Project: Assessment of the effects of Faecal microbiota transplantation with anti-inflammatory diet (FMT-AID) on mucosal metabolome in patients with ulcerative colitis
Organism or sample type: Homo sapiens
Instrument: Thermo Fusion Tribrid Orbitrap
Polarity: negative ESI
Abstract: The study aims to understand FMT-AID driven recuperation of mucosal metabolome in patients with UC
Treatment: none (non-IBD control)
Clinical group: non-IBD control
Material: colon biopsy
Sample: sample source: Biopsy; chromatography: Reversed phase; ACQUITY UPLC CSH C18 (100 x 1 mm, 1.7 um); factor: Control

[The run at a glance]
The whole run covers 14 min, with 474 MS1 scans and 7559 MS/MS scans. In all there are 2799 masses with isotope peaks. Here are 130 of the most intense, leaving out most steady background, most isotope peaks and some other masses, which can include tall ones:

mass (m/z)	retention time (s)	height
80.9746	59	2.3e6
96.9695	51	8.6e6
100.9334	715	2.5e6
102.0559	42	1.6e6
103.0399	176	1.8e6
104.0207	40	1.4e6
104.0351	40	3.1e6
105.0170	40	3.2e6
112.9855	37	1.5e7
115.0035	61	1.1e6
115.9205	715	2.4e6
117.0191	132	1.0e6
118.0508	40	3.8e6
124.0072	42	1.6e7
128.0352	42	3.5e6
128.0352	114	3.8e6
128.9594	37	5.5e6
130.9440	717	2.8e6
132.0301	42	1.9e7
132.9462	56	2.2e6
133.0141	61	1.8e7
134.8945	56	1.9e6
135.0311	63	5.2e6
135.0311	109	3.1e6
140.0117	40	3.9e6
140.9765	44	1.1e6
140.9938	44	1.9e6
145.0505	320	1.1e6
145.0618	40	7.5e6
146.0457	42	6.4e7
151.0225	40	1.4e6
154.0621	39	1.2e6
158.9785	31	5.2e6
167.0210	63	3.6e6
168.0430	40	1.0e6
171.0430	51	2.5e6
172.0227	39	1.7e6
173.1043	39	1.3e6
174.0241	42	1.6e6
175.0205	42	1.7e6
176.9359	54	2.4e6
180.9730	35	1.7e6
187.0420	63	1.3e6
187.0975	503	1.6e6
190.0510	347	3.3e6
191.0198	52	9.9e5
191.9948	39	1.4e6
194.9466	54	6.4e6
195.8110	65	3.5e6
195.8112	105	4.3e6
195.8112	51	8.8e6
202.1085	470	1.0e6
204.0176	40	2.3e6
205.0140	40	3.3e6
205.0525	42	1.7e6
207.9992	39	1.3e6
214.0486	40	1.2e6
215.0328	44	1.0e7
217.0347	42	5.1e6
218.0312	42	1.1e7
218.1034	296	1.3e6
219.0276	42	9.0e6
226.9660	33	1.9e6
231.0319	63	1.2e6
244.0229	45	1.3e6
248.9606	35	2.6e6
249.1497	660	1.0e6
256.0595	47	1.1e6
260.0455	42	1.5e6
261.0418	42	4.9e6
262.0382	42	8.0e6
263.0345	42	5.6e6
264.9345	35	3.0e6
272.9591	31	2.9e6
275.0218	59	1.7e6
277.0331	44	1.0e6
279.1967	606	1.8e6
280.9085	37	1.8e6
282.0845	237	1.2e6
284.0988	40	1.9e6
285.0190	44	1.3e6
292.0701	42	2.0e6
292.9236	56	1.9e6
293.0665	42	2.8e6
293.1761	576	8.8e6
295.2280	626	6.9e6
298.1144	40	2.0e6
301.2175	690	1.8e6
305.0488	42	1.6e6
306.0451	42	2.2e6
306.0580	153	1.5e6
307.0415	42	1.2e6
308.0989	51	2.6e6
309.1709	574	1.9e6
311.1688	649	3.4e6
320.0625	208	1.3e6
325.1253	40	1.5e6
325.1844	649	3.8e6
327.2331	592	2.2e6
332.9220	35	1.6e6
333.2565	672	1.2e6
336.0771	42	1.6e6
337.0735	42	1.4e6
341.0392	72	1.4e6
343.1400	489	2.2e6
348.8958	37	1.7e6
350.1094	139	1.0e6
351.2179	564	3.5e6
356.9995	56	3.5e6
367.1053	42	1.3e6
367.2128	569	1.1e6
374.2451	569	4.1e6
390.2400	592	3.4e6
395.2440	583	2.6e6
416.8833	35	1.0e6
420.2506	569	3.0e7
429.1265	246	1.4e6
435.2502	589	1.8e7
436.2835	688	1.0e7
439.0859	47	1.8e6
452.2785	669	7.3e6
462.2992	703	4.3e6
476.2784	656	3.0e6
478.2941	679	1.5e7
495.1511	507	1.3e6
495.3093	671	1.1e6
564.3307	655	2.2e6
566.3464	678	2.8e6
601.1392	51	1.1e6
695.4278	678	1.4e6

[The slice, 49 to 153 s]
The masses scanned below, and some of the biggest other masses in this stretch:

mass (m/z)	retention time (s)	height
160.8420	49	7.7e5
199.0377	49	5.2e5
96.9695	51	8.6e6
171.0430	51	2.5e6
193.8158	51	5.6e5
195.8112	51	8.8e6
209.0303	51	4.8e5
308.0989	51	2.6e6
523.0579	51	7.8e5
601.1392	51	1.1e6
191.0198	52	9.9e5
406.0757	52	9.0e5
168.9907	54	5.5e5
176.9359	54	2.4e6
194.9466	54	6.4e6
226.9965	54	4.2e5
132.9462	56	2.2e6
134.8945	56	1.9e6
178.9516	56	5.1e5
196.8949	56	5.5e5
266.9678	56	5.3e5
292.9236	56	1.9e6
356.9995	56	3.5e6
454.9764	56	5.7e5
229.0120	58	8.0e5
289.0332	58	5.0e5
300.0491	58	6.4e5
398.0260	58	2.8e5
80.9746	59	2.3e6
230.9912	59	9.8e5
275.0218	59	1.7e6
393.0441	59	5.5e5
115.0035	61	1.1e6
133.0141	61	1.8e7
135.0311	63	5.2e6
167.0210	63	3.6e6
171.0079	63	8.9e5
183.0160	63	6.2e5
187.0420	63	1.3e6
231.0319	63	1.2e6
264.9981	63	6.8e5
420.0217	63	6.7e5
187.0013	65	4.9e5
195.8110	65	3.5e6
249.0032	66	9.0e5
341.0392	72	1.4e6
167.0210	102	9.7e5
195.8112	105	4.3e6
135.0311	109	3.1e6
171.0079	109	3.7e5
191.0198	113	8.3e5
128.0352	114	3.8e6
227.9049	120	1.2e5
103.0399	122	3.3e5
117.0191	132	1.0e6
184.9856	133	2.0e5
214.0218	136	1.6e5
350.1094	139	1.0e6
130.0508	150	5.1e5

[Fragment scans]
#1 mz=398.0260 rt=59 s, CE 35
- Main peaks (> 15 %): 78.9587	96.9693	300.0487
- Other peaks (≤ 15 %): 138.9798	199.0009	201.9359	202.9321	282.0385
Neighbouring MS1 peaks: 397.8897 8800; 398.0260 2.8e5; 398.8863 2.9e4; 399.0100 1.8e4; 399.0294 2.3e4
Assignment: Composition C8H18NO13P2-; not identified further. (p = 0.96).
Fragment ions:
- 300.0487 C8H15NO9P- (H3PO4 lost)
- 199.0009 C4H8O7P-
- 138.9798 C2H4O5P-
- 96.9693 H2O4P-
- 78.9587 O3P-

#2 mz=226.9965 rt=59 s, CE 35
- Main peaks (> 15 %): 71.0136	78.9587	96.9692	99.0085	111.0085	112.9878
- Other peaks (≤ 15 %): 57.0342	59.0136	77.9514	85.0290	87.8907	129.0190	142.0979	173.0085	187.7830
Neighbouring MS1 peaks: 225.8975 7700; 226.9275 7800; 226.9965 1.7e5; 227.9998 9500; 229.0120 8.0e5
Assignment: C6H8ClO7-; most likely C6H8O7 as [M+Cl]-. No structure assigned. Another ion of the same compound would help confirm this. (p = 0.92).
Fragment ions:
- 173.0085 C6H5O6-
- 129.0190 C5H5O4- (CH3ClO3 lost)
- 112.9878 C4HO4-
- 111.0085 C5H3O3-
- 99.0085 C4H3O3-
- 96.9692 CH2ClO3-
- 85.0290 C4H5O2-
- 78.9587 CClO2-
- 71.0136 C3H3O2-
- 59.0136 C2H3O2-
- 57.0342 C3H5O-

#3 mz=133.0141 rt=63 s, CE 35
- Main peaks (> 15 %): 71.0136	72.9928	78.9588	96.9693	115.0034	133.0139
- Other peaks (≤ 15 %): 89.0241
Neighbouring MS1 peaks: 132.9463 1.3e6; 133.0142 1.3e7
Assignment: Composition C4H5O5-; not identified further. (p = 0.99).
Fragment ions:
- 133.0139 C4H5O5- precursor
- 115.0034 C4H3O4- (H2O lost)
- 89.0241 C3H5O3- (CO2 lost)
- 72.9928 C2HO3- (C2H4O2 lost)
- 71.0136 C3H3O2- (CH2O3 lost)

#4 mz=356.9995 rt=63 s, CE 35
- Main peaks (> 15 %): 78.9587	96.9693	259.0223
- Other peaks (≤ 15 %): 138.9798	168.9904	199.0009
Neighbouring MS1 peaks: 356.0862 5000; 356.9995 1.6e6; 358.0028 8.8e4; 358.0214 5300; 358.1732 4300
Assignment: Composition C6H15O13P2-; not identified further. (p = 0.99).
Fragment ions:
- 259.0223 C6H12O9P- (H3PO4 lost)
- 138.9798 C2H4O5P-
- 96.9693 H2O4P-
- 78.9587 O3P-

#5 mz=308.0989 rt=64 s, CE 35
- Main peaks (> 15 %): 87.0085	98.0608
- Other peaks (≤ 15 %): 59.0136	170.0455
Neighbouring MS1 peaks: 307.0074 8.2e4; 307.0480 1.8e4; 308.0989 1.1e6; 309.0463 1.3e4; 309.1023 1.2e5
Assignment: [M-H]- of N-acetylneuraminate (C11H19NO9); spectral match. CC(=O)NC1C(O)CC(O)(C(=O)O)OC1C(O)C(O)CO Could also be Aceneuramic acid (CC(=O)NC(C(O)CC(=O)C(=O)O)C(O)C(O)C(O)CO). Belongs to Organooxygen compounds.
Fragment ions:
- 170.0455 C7H8NO4-
- 98.0608 C5H8NO-
- 87.0085 C3H3O3-
- 59.0136 C2H3O2-

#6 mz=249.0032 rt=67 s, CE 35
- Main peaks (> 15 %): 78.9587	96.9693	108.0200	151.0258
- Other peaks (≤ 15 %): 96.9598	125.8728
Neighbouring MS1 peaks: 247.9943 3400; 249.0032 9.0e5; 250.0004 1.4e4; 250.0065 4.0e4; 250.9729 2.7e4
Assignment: Formula C5H7N4O6P ([M-H]-), rings plus double bonds: 5. No structure assigned.
Fragment ions:
- 151.0258 C5H3N4O2- (H3PO4 lost)
- 108.0200 C4H2N3O-
- 96.9693 H2O4P-
- 78.9587 O3P-

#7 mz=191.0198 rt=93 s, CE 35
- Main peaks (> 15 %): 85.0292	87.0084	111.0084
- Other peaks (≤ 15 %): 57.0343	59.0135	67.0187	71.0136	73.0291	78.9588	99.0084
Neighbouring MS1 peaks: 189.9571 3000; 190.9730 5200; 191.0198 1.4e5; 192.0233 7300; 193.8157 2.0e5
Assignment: This mass peaks at the same time as that of scan 2, and together they fit one molecule, C6H8O7, as [M+Cl]- there and [M-H]- here. [M-H]-, C6H8O7, C(=O)(O)C(O)(CC(=O)O)CC(=O)O, Citric acid [level 2]. Belongs to Carboxylic acids and derivatives.
Fragment ions:
- 111.0084 C5H3O3- (CH4O4 lost)
- 87.0084 C3H3O3-
- 85.0292 C4H5O2-
- 67.0187 C4H3O-
- 59.0135 C2H3O2- acetate or sugar cross-ring ion
- 57.0343 C3H5O-

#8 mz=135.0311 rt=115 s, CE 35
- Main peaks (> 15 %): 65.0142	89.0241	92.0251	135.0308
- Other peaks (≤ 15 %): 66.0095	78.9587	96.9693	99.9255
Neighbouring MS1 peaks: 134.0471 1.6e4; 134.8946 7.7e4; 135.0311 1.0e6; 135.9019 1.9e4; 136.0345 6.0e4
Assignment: Composition C5H3N4O-; not identified further. (p = 0.99).
Fragment ions:
- 135.0308 C5H3N4O- precursor
- 92.0251 C4H2N3- (HNCO lost)
- 65.0142 C3HN2- (C2H2N2O lost)

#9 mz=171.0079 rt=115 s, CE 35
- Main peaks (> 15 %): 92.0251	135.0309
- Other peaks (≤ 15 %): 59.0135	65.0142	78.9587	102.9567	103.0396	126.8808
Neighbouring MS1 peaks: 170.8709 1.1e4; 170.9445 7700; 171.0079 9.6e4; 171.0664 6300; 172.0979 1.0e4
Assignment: Composition C5H4ClN4O-; not identified further. (p = 1.00).
Fragment ions:
- 135.0309 C5H3N4O- (HCl lost)
- 92.0251 C4H2N3- (CH2ClNO lost)
- 65.0142 C3HN2-

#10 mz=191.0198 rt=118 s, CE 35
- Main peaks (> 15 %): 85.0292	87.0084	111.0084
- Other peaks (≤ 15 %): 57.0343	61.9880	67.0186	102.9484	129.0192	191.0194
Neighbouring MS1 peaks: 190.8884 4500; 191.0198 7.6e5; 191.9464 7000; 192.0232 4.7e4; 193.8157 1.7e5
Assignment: [M-H]- of Citric acid (C6H8O7); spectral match. O=C(O)CC(O)(CC(=O)O)C(=O)O. (Organic acids and derivatives > Carboxylic acids and derivatives).
Fragment ions:
- 191.0194 C6H7O7- precursor
- 129.0192 C5H5O4- (CH2O3 lost)
- 111.0084 C5H3O3- (CH4O4 lost)
- 87.0084 C3H3O3-
- 85.0292 C4H5O2-
- 67.0186 C4H3O-
- 57.0343 C3H5O-

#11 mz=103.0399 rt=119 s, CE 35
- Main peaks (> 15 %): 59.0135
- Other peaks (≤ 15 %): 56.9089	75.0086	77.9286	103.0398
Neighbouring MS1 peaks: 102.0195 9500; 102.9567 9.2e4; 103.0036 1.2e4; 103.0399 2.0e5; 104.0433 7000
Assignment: Composition C4H7O3-; not identified further. (p = 0.99).
Fragment ions:
- 103.0398 C4H7O3- precursor
- 59.0135 C2H3O2- (C2H4O lost)

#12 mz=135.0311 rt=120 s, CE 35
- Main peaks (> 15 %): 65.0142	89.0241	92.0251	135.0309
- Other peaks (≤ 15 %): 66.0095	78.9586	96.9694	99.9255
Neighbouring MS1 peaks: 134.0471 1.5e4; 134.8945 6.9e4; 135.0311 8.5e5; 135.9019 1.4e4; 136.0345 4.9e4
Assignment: Composition C5H3N4O-; not identified further. (p = 0.99).
Fragment ions:
- 135.0309 C5H3N4O- precursor
- 92.0251 C4H2N3- (HNCO lost)
- 65.0142 C3HN2- (C2H2N2O lost)

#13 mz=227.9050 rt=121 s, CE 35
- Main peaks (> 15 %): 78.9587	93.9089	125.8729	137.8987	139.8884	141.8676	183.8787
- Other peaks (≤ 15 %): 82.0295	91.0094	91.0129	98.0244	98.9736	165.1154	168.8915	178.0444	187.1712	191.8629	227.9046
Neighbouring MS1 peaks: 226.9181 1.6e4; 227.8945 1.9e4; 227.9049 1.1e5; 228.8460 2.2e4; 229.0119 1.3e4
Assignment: Reads as inorganic or metal-containing ion. (p = 0.80)

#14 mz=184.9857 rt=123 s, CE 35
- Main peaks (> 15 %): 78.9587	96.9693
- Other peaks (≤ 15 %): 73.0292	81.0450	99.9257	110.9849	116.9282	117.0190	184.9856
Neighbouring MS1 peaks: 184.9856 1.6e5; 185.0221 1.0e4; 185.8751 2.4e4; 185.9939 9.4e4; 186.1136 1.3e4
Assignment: C3H6O7P-; most likely C3H7O7P as [M-H]-. No structure assigned. (p = 0.98).
Ranked candidates for C3H7O7P [M-H]-:
- 2-phosphoglyceric acid, O=C(O)C(CO)OP(=O)(O)O (34%)
- 3-phosphoglyceric acid, O=C(O)C(O)COP(=O)(O)O (30%)
- phosphono 2,3-dihydroxypropanoate, O=C(OP(=O)(O)O)C(O)CO (4%)
- not listed (32%)
Fragment ions:
- 184.9856 C3H6O7P- precursor
- 96.9693 H2O4P- (C3H4O3 lost)
- 78.9587 O3P-
- 73.0292 C3H5O2-

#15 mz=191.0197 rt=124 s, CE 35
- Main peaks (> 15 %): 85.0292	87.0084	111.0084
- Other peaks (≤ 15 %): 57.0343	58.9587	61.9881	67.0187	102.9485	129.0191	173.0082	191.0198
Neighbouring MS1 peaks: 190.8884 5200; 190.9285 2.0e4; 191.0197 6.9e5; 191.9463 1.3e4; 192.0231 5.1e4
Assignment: [M-H]- of Citric acid (C6H8O7); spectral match. OC(=O)CC(O)(CC(=O)O)C(=O)O. Belongs to Carboxylic acids and derivatives.
Fragment ions:
- 191.0198 C6H7O7- precursor
- 173.0082 C6H5O6- (H2O lost)
- 129.0191 C5H5O4- (CH2O3 lost)
- 111.0084 C5H3O3- (CH4O4 lost)
- 87.0084 C3H3O3-
- 85.0292 C4H5O2-
- 67.0187 C4H3O-
- 57.0343 C3H5O-

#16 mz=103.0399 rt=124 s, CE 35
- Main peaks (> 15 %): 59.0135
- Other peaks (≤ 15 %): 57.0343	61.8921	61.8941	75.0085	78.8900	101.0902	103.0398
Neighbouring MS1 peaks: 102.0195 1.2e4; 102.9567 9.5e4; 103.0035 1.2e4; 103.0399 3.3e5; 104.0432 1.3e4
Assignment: Composition C4H7O3-; not identified further. (p = 0.99).
Fragment ions:
- 103.0398 C4H7O3- precursor
- 59.0135 C2H3O2- (C2H4O lost)
- 57.0343 C3H5O- (CH2O2 lost)

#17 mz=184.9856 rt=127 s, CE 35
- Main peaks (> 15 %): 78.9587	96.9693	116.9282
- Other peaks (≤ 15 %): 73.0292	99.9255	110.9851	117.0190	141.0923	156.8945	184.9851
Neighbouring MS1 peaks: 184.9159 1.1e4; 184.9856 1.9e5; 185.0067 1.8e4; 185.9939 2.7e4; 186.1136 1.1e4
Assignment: C3H6O7P-; most likely C3H7O7P as [M-H]-. No structure assigned. (p = 0.98).
Ranked candidates for C3H7O7P [M-H]-:
- 2-phosphoglyceric acid, O=C(O)C(CO)OP(=O)(O)O (34%)
- 3-phosphoglyceric acid, O=C(O)C(O)COP(=O)(O)O (30%)
- phosphono 2,3-dihydroxypropanoate, O=C(OP(=O)(O)O)C(O)CO (4%)
- not listed (32%)
Fragment ions:
- 184.9851 C3H6O7P- precursor
- 96.9693 H2O4P- (C3H4O3 lost)
- 78.9587 O3P-
- 73.0292 C3H5O2-

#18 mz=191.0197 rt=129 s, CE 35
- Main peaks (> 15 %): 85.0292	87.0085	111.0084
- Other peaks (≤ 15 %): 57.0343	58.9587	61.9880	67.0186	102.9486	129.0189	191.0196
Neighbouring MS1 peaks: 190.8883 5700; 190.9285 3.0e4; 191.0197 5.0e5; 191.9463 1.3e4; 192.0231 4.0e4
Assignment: Putatively Citric acid (C6H8O7, [M-H]-): OC(=O)CC(O)(CC(=O)O)C(=O)O. (Carboxylic acids and derivatives).
Fragment ions:
- 191.0196 C6H7O7- precursor
- 129.0189 C5H5O4- (CH2O3 lost)
- 111.0084 C5H3O3- (CH4O4 lost)
- 87.0085 C3H3O3-
- 85.0292 C4H5O2-
- 67.0186 C4H3O-
- 57.0343 C3H5O-

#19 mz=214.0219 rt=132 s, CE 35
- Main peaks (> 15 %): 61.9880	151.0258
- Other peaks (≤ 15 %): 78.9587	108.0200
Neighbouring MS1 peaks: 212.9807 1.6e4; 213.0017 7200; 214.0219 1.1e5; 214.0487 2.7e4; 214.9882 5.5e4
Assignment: Tentative composition C5H4N5O5-. (p = 0.78).
Fragment ions:
- 108.0200 C4H2N3O-

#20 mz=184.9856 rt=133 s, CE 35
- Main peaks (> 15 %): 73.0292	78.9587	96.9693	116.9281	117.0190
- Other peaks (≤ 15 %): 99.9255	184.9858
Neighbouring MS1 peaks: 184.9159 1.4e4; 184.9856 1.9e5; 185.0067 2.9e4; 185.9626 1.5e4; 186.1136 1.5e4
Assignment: C3H6O7P-; most likely C3H7O7P as [M-H]-. No structure assigned. (p = 0.98).
Ranked candidates for C3H7O7P [M-H]-:
- 2-phosphoglyceric acid, O=C(O)C(CO)OP(=O)(O)O (34%)
- 3-phosphoglyceric acid, O=C(O)C(O)COP(=O)(O)O (30%)
- phosphono 2,3-dihydroxypropanoate, O=C(OP(=O)(O)O)C(O)CO (4%)
- not listed (32%)
Fragment ions:
- 184.9858 C3H6O7P- precursor
- 96.9693 H2O4P- (C3H4O3 lost)
- 78.9587 O3P-
- 73.0292 C3H5O2-

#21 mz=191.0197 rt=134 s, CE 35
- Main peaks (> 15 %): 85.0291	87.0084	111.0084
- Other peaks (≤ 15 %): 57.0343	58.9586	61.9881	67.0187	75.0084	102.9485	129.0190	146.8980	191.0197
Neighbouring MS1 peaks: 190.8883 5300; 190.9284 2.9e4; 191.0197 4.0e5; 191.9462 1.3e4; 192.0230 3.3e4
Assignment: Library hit: Citric acid; C6H8O7; [M-H]-; O=C(O)C(O)(CC(=O)O)CC(=O)O. Class: Carboxylic acids and derivatives.
Fragment ions:
- 191.0197 C6H7O7- precursor
- 129.0190 C5H5O4- (CH2O3 lost)
- 111.0084 C5H3O3- (CH4O4 lost)
- 87.0084 C3H3O3-
- 85.0291 C4H5O2-
- 67.0187 C4H3O-
- 57.0343 C3H5O-

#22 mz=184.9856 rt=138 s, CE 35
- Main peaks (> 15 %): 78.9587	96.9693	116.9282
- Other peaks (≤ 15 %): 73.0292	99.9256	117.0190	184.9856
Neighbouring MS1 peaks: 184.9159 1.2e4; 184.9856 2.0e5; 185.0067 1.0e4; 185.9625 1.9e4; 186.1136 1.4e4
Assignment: C3H6O7P-; most likely C3H7O7P as [M-H]-. No structure assigned. (p = 0.99).
Ranked candidates for C3H7O7P [M-H]-:
- 2-phosphoglyceric acid, O=C(O)C(CO)OP(=O)(O)O (34%)
- 3-phosphoglyceric acid, O=C(O)C(O)COP(=O)(O)O (30%)
- phosphono 2,3-dihydroxypropanoate, O=C(OP(=O)(O)O)C(O)CO (4%)
- not listed (32%)
Fragment ions:
- 184.9856 C3H6O7P- precursor
- 96.9693 H2O4P- (C3H4O3 lost)
- 78.9587 O3P-
- 73.0292 C3H5O2-

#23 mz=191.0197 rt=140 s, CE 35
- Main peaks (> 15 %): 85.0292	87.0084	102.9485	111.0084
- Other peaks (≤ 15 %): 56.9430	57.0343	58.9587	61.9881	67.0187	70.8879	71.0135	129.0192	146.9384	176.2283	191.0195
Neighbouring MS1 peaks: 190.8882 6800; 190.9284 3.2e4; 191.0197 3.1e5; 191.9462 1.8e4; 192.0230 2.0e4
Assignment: Citric acid, C6H8O7, [M-H]-, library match (level 2). SMILES C(C(=O)O)C(O)(CC(=O)O)C(=O)O. (Organic acids and derivatives / Carboxylic acids and derivatives).
Fragment ions:
- 191.0195 C6H7O7- precursor
- 129.0192 C5H5O4- (CH2O3 lost)
- 111.0084 C5H3O3- (CH4O4 lost)
- 87.0084 C3H3O3-
- 85.0292 C4H5O2-
- 67.0187 C4H3O-
- 57.0343 C3H5O-

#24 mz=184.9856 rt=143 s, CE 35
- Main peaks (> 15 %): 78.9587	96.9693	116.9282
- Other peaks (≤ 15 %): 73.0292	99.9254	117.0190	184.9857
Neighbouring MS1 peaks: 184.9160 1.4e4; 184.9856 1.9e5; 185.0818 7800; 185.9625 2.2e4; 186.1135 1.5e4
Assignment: C3H6O7P-; most likely C3H7O7P as [M-H]-. No structure assigned. (p = 0.99).
Ranked candidates for C3H7O7P [M-H]-:
- 2-phosphoglyceric acid, O=C(O)C(CO)OP(=O)(O)O (34%)
- 3-phosphoglyceric acid, O=C(O)C(O)COP(=O)(O)O (30%)
- phosphono 2,3-dihydroxypropanoate, O=C(OP(=O)(O)O)C(O)CO (4%)
- not listed (32%)
Fragment ions:
- 184.9857 C3H6O7P- precursor
- 96.9693 H2O4P- (C3H4O3 lost)
- 78.9587 O3P-
- 73.0292 C3H5O2-

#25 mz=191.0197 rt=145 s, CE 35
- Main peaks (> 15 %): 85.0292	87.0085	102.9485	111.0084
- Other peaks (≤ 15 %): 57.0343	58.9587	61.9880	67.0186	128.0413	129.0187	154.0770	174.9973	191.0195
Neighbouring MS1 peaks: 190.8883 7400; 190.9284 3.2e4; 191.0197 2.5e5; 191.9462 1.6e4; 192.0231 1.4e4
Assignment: C6H8O7, seen as [M-H]-. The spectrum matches Citric acid, O=C(O)CC(O)(CC(=O)O)C(=O)O (MSI level 2). Class: Organic acids and derivatives / Carboxylic acids and derivatives.
Fragment ions:
- 191.0195 C6H7O7- precursor
- 129.0187 C5H5O4- (CH2O3 lost)
- 111.0084 C5H3O3- (CH4O4 lost)
- 87.0085 C3H3O3-
- 85.0292 C4H5O2-
- 67.0186 C4H3O-
- 57.0343 C3H5O-

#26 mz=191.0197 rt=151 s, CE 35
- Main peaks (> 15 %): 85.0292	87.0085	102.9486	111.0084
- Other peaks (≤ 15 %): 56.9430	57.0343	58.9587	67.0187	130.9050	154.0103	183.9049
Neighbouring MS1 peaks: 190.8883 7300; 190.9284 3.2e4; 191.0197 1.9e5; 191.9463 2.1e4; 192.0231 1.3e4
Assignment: Putatively Citric acid (C6H8O7, [M-H]-): O=C(O)CC(O)(CC(=O)O)C(=O)O. Belongs to Organic acids and derivatives > Carboxylic acids and derivatives.
Fragment ions:
- 111.0084 C5H3O3- (CH4O4 lost)
- 87.0085 C3H3O3-
- 85.0292 C4H5O2-
- 67.0187 C4H3O-
- 57.0343 C3H5O-

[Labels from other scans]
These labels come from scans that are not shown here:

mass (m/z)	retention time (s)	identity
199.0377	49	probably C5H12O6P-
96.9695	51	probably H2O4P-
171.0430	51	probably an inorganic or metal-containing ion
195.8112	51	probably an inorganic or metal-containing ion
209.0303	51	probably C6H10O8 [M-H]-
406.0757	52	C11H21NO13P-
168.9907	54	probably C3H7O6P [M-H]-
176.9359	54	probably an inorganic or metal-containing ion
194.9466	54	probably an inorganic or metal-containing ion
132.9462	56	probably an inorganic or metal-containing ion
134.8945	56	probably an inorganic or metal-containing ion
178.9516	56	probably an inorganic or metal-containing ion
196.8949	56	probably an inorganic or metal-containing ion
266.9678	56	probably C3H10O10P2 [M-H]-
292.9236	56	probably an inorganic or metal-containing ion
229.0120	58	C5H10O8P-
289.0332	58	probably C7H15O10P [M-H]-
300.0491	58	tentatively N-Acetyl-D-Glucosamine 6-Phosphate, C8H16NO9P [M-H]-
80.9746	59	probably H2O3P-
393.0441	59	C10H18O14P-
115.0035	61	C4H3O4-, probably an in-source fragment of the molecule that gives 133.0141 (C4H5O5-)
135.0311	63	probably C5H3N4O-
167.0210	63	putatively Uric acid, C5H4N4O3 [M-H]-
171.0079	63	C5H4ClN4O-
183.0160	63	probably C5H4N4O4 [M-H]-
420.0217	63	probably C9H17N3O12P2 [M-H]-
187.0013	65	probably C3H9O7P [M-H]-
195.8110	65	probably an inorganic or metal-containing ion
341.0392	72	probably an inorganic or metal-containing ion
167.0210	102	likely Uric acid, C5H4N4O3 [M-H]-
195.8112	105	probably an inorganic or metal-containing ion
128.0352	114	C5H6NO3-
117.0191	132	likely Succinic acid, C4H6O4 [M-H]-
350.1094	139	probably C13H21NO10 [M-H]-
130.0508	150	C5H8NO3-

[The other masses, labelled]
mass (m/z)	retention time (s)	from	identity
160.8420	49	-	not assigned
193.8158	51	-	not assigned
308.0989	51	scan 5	putatively N-acetylneuraminate or an isomer, C11H19NO9 [M-H]-
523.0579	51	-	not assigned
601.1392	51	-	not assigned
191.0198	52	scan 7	putatively Citric acid, C6H8O7 [M-H]-
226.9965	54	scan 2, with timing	probably [M+Cl]- of the molecule that gives 191.0198 (putatively Citric acid)
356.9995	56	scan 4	C6H15O13P2-
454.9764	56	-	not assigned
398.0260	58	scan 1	C8H18NO13P2-
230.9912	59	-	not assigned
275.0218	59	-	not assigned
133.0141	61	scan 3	C4H5O5-
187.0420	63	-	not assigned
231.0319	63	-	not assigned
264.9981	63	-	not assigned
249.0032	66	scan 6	probably C5H7N4O6P [M-H]-
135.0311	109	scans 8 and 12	C5H3N4O-
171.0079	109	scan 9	C5H4ClN4O-
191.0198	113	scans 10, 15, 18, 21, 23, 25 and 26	putatively Citric acid, C6H8O7 [M-H]-
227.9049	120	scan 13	probably an inorganic or metal-containing ion
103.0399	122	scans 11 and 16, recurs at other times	C4H7O3- (perhaps background, or a peak's tail)
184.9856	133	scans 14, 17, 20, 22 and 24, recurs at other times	probably C3H7O7P [M-H]- (perhaps background, or a peak's tail)
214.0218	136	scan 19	tentatively C5H4N5O5-

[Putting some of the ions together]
- At 52 s, 2 masses probably come from one molecule, putatively Citric acid (C6H8O7): 191.0198 [M-H]- and 226.9965 [M+Cl]-.